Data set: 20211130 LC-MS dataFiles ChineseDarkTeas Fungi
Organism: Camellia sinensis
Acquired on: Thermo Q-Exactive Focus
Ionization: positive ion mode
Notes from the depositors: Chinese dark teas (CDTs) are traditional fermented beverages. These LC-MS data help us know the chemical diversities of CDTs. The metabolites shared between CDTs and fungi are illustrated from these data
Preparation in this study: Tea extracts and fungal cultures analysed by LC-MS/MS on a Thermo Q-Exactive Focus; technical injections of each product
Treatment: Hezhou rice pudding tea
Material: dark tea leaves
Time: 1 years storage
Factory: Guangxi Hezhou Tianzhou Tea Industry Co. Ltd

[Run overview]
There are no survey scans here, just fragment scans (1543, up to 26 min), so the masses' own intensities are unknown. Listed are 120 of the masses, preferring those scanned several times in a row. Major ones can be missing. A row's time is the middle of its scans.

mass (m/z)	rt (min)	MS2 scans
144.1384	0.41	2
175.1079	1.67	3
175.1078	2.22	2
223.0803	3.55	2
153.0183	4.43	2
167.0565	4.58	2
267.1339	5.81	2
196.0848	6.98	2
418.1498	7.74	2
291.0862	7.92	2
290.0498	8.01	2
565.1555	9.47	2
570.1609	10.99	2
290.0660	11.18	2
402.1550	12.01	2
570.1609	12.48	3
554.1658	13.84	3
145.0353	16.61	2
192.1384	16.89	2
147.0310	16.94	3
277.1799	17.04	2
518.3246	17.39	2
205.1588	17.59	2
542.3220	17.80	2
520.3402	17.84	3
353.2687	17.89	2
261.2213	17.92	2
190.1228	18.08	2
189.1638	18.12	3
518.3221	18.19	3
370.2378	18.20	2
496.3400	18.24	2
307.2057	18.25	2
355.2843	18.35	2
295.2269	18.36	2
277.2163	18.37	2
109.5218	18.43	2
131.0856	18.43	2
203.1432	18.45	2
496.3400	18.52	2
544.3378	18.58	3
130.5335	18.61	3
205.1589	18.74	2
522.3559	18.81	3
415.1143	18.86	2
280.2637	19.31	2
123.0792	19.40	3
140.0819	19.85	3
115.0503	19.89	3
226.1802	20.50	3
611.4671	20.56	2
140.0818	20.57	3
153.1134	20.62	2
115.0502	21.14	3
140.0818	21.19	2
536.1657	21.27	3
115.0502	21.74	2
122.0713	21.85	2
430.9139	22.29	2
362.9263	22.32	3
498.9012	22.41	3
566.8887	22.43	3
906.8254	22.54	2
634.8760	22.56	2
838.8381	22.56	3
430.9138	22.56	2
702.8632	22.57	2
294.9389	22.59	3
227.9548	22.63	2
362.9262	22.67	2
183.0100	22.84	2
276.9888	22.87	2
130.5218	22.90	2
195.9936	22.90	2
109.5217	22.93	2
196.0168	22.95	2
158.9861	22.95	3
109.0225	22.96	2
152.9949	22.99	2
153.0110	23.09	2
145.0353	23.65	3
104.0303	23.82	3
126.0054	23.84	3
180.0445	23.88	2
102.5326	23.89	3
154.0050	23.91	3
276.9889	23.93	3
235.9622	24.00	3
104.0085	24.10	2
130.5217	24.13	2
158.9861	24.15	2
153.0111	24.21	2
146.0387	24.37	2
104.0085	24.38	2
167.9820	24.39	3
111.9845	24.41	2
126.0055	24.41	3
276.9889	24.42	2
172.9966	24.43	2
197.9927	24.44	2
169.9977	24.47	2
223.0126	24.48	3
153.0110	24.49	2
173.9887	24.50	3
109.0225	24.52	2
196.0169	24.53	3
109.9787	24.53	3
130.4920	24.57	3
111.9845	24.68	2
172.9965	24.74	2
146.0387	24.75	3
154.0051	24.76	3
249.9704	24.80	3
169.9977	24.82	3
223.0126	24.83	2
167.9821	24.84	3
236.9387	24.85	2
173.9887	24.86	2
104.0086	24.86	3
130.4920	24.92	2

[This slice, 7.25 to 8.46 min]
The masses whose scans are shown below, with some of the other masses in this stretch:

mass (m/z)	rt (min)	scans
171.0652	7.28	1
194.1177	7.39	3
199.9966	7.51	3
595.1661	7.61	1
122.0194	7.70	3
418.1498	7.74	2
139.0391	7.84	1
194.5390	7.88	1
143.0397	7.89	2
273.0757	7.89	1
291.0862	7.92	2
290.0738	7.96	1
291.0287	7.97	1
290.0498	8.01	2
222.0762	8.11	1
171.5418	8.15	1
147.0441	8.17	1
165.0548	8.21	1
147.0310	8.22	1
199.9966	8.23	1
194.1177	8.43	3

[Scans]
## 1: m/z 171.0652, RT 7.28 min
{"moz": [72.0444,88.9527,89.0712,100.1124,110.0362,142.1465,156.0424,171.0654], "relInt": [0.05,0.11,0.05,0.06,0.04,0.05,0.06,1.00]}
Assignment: Ion formula probably C8H11O4+. A better scan would help confirm this.

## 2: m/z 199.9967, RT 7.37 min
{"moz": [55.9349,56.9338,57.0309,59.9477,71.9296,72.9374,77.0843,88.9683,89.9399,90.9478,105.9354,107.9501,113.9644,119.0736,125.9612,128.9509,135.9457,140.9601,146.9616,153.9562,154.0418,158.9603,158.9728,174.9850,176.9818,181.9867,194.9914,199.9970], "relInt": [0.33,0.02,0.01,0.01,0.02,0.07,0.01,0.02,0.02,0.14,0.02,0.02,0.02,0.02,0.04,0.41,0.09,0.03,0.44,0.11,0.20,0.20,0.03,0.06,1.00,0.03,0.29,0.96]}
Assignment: Reads as inorganic or metal-containing ion. Confidence 0.80.

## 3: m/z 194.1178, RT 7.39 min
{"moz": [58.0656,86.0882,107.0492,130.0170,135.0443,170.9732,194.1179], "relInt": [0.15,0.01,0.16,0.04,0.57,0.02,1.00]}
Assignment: Likely formula C11H16NO2 ([M]+, ion C11H16NO2+). Confidence 0.88.
Chance of each structure for C11H16NO2 [M]+:
(4-carboxyphenyl)methyl-trimethylazanium, C[N+](C)(C)Cc1ccc(C(=O)O)cc1 0.52
(3-carboxyphenyl)methyl-trimethylazanium, C[N+](C)(C)Cc1cccc(C(=O)O)c1 0.06
other 0.42
Fragment ions:
58.0656 = C3H8N+
107.0492 = C7H7O+ (C4H9NO lost)
135.0443 = C8H7O2+ (C3H9N lost)
194.1179 = precursor

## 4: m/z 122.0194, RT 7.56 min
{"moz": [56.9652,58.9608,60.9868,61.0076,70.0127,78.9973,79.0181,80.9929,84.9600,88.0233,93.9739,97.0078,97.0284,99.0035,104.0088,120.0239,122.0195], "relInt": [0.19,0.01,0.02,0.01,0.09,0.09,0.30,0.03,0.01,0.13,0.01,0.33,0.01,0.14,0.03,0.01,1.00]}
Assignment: Precursor loses H2O to 104.0088.

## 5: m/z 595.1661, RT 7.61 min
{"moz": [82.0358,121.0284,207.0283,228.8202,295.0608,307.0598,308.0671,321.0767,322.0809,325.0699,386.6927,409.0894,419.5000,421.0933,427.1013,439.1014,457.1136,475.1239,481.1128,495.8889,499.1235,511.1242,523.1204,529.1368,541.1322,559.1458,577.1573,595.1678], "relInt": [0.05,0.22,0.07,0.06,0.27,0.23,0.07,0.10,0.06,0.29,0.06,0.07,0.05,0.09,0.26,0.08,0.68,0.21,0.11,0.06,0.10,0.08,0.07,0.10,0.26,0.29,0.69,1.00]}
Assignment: Composition C27H31O15+; not identified further. Confidence 1.00.
Fragment ions:
121.0284 = C7H5O2+
207.0283 = C10H7O5+
295.0608 = C17H11O5+
307.0598 = C18H11O5+
321.0767 = C19H13O5+
457.1136 = C23H21O10+
475.1239 = C23H23O11+
481.1128 = C25H21O10+
499.1235 = C25H23O11+
511.1242 = C26H23O11+
559.1458 = C27H27O13+ (2 H2O lost)
577.1573 = C27H29O14+ (H2O lost)
595.1678 = precursor

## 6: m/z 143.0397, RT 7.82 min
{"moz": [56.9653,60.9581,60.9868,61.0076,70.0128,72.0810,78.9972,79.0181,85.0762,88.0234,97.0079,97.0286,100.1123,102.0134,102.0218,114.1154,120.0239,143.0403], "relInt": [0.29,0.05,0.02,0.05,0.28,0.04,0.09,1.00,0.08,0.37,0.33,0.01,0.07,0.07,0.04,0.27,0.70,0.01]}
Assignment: Not annotated.

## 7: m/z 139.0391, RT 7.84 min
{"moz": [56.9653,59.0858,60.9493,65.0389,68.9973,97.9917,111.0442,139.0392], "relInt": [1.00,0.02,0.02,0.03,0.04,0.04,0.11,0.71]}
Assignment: Ion formula probably C7H7O3+. Much of the strong signal is not assigned to this ion.

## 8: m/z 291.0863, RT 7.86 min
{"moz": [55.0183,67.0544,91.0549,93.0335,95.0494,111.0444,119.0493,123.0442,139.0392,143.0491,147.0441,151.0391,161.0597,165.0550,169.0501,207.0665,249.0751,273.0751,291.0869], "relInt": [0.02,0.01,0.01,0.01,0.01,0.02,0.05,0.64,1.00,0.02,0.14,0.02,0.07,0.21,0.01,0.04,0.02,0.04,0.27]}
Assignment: epicatechin, C15H14O6, [M+H]+, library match (level 2). SMILES Oc1cc(O)c2c(c1)OC(c1ccc(O)c(O)c1)C(O)C2 Could also be 3`,4,4`,5,7-Pentahydroxyflavan (Oc1cc(O)c2c(c1)OC(c1ccc(O)c(O)c1)CC2O). Compound class: Phenylpropanoids and polyketides / Flavonoids.
Fragment ions:
95.0494 = C6H7O+
119.0493 = C8H7O+
123.0442 = C7H7O2+
139.0392 = C7H7O3+
143.0491 = C10H7O+
147.0441 = C9H7O2+
151.0391 = C8H7O3+
161.0597 = C10H9O2+
165.0550 = C9H9O3+
169.0501 = C8H9O4+
207.0665 = C11H11O4+ (C4H4O2 lost)
291.0869 = precursor

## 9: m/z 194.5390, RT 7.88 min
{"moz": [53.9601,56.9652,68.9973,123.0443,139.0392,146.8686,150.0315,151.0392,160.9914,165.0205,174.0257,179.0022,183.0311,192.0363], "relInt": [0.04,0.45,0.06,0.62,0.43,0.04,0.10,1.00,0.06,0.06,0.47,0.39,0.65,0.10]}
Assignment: No confident match or formula.

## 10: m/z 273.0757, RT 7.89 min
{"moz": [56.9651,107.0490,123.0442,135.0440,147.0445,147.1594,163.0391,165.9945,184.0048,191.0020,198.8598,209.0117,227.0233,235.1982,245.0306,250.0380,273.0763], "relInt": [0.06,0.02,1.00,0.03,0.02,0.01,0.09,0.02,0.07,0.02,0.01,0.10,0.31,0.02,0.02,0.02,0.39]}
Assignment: Elutes with scan 8, and together they fit one molecule, C15H14O6, as [M+H]+ there and [M+H-H2O]+ here. The ion is then C15H13O5+.
Fragment ions:
123.0442 = C7H7O2+
163.0391 = C9H7O3+
273.0763 = precursor

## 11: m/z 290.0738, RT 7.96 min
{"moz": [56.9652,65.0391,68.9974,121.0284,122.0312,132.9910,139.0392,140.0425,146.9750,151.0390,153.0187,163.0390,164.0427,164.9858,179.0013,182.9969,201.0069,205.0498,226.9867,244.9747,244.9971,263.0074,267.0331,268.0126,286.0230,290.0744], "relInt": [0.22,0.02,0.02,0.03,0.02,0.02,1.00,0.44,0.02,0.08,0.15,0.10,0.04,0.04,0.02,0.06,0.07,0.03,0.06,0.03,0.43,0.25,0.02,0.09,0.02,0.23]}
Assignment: Composition C15H13O6+; not identified further. What was isolated is the M+1 isotope of that ion.

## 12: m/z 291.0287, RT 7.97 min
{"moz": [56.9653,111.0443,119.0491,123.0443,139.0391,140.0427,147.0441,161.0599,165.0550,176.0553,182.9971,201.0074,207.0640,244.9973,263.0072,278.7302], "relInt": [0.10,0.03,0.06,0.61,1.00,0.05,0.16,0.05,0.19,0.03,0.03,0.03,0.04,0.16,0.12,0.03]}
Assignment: Formula candidates: C9H11N2O7S+, score 0.11. By mass alone: 139.0391 C7H7O3+, 123.0443 C7H7O2+.

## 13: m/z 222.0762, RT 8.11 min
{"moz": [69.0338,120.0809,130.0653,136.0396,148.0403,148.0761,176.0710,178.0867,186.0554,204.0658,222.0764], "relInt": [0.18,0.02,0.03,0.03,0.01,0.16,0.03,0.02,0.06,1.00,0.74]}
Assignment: Likely formula C11H11NO4 ([M+H]+, ion C11H12NO4+). Confidence 0.95.
Chance of each structure for C11H11NO4 [M+H]+:
2-hydroxy-5-(2-methylprop-2-enoylamino)benzoic acid, C=C(C)C(=O)Nc1ccc(O)c(C(=O)O)c1 0.16
O=C1CCCNc2cc(C(=O)O)ccc2O1 0.05
5-[[(E)-but-2-enoyl]amino]-2-hydroxybenzoic acid, CC=CC(=O)Nc1ccc(O)c(C(=O)O)c1 0.04
other 0.75
Fragment ions:
69.0338 = C4H5O+
148.0761 = C9H10NO+ (C2H2O3 lost)
186.0554 = C11H8NO2+ (2 H2O lost)
204.0658 = C11H10NO3+ (H2O lost)
222.0764 = precursor

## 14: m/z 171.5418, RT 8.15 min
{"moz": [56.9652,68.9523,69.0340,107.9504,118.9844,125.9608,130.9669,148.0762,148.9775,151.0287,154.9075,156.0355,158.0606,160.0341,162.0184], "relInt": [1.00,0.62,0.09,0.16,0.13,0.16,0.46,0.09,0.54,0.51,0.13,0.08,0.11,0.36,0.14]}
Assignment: Reads as inorganic or metal-containing ion. Confidence 0.65.

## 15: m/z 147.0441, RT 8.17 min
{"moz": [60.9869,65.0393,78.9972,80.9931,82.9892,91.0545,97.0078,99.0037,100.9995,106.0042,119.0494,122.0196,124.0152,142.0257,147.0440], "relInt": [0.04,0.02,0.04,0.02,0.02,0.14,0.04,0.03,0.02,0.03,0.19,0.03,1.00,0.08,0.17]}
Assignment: Composition C9H7O2+; not identified further. Much of the strong signal is not assigned to this ion.

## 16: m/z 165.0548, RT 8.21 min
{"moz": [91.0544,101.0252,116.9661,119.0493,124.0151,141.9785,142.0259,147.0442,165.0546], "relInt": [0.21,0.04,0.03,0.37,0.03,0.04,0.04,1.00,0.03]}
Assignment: Composition C9H9O3+; not identified further. Confidence 1.00. Class: Cinnamic acids and derivatives.
Fragment ions:
91.0544 = C7H7+ (C2H2O3 lost)
119.0493 = C8H7O+ (CH2O2 lost)
147.0442 = C9H7O2+ (H2O lost)
165.0546 = precursor

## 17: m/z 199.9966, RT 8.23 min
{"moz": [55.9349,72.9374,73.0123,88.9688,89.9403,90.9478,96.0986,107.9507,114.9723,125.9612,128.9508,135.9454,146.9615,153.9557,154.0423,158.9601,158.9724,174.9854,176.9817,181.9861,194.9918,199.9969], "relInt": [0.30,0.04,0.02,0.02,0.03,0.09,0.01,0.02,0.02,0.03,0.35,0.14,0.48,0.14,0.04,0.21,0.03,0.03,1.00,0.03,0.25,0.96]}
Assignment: Reads as inorganic or metal-containing ion. Confidence 0.80.

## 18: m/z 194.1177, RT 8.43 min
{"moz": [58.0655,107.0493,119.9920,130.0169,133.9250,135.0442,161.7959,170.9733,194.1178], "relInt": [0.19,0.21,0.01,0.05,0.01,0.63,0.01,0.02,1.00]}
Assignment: Likely formula C11H16NO2 ([M]+, ion C11H16NO2+). Confidence 0.87.
Chance of each structure for C11H16NO2 [M]+:
(4-carboxyphenyl)methyl-trimethylazanium, C[N+](C)(C)Cc1ccc(C(=O)O)cc1 0.52
(3-carboxyphenyl)methyl-trimethylazanium, C[N+](C)(C)Cc1cccc(C(=O)O)c1 0.06
other 0.42
Fragment ions:
58.0655 = C3H8N+
107.0493 = C7H7O+ (C4H9NO lost)
135.0442 = C8H7O2+ (C3H9N lost)
194.1178 = precursor

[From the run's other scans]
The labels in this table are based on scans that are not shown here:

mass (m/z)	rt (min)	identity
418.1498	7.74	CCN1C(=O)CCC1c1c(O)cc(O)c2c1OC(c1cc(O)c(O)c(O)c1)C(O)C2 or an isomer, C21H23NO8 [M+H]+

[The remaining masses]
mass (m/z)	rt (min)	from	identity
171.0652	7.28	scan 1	tentatively C8H11O4+
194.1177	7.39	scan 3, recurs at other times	probably C11H16NO2 [M]+ (perhaps background, or a peak's tail)
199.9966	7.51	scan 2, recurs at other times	probably an inorganic or metal-containing ion (perhaps background, or a peak's tail)
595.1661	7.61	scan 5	C27H31O15+
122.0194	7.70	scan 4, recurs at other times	unlabelled (perhaps background, or a peak's tail)
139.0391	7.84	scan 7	tentatively C7H7O3+ (the spectrum may be mixed)
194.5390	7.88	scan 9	unlabelled
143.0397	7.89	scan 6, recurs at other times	unlabelled (perhaps background, or a peak's tail)
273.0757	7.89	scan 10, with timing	probably [M+H-H2O]+ of the molecule that gives 291.0862 (putatively epicatechin or an isomer)
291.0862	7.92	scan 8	putatively epicatechin or an isomer, C15H14O6 [M+H]+
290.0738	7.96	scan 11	perhaps an isotope peak of C15H13O6+
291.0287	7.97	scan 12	unlabelled
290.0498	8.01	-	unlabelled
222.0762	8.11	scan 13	probably C11H11NO4 [M+H]+
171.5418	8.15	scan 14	probably an inorganic or metal-containing ion
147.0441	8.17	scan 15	probably C9H7O2+ (the spectrum may be mixed)
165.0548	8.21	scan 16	C9H9O3+
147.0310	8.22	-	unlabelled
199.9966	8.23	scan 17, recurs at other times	probably an inorganic or metal-containing ion (perhaps background, or a peak's tail)
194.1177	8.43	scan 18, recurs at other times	probably C11H16NO2 [M]+ (perhaps background, or a peak's tail)

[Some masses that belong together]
- At 7.92 min, 2 masses probably come from one molecule, putatively epicatechin or an isomer (C15H14O6): 291.0862 [M+H]+ and 273.0757 [M+H-H2O]+.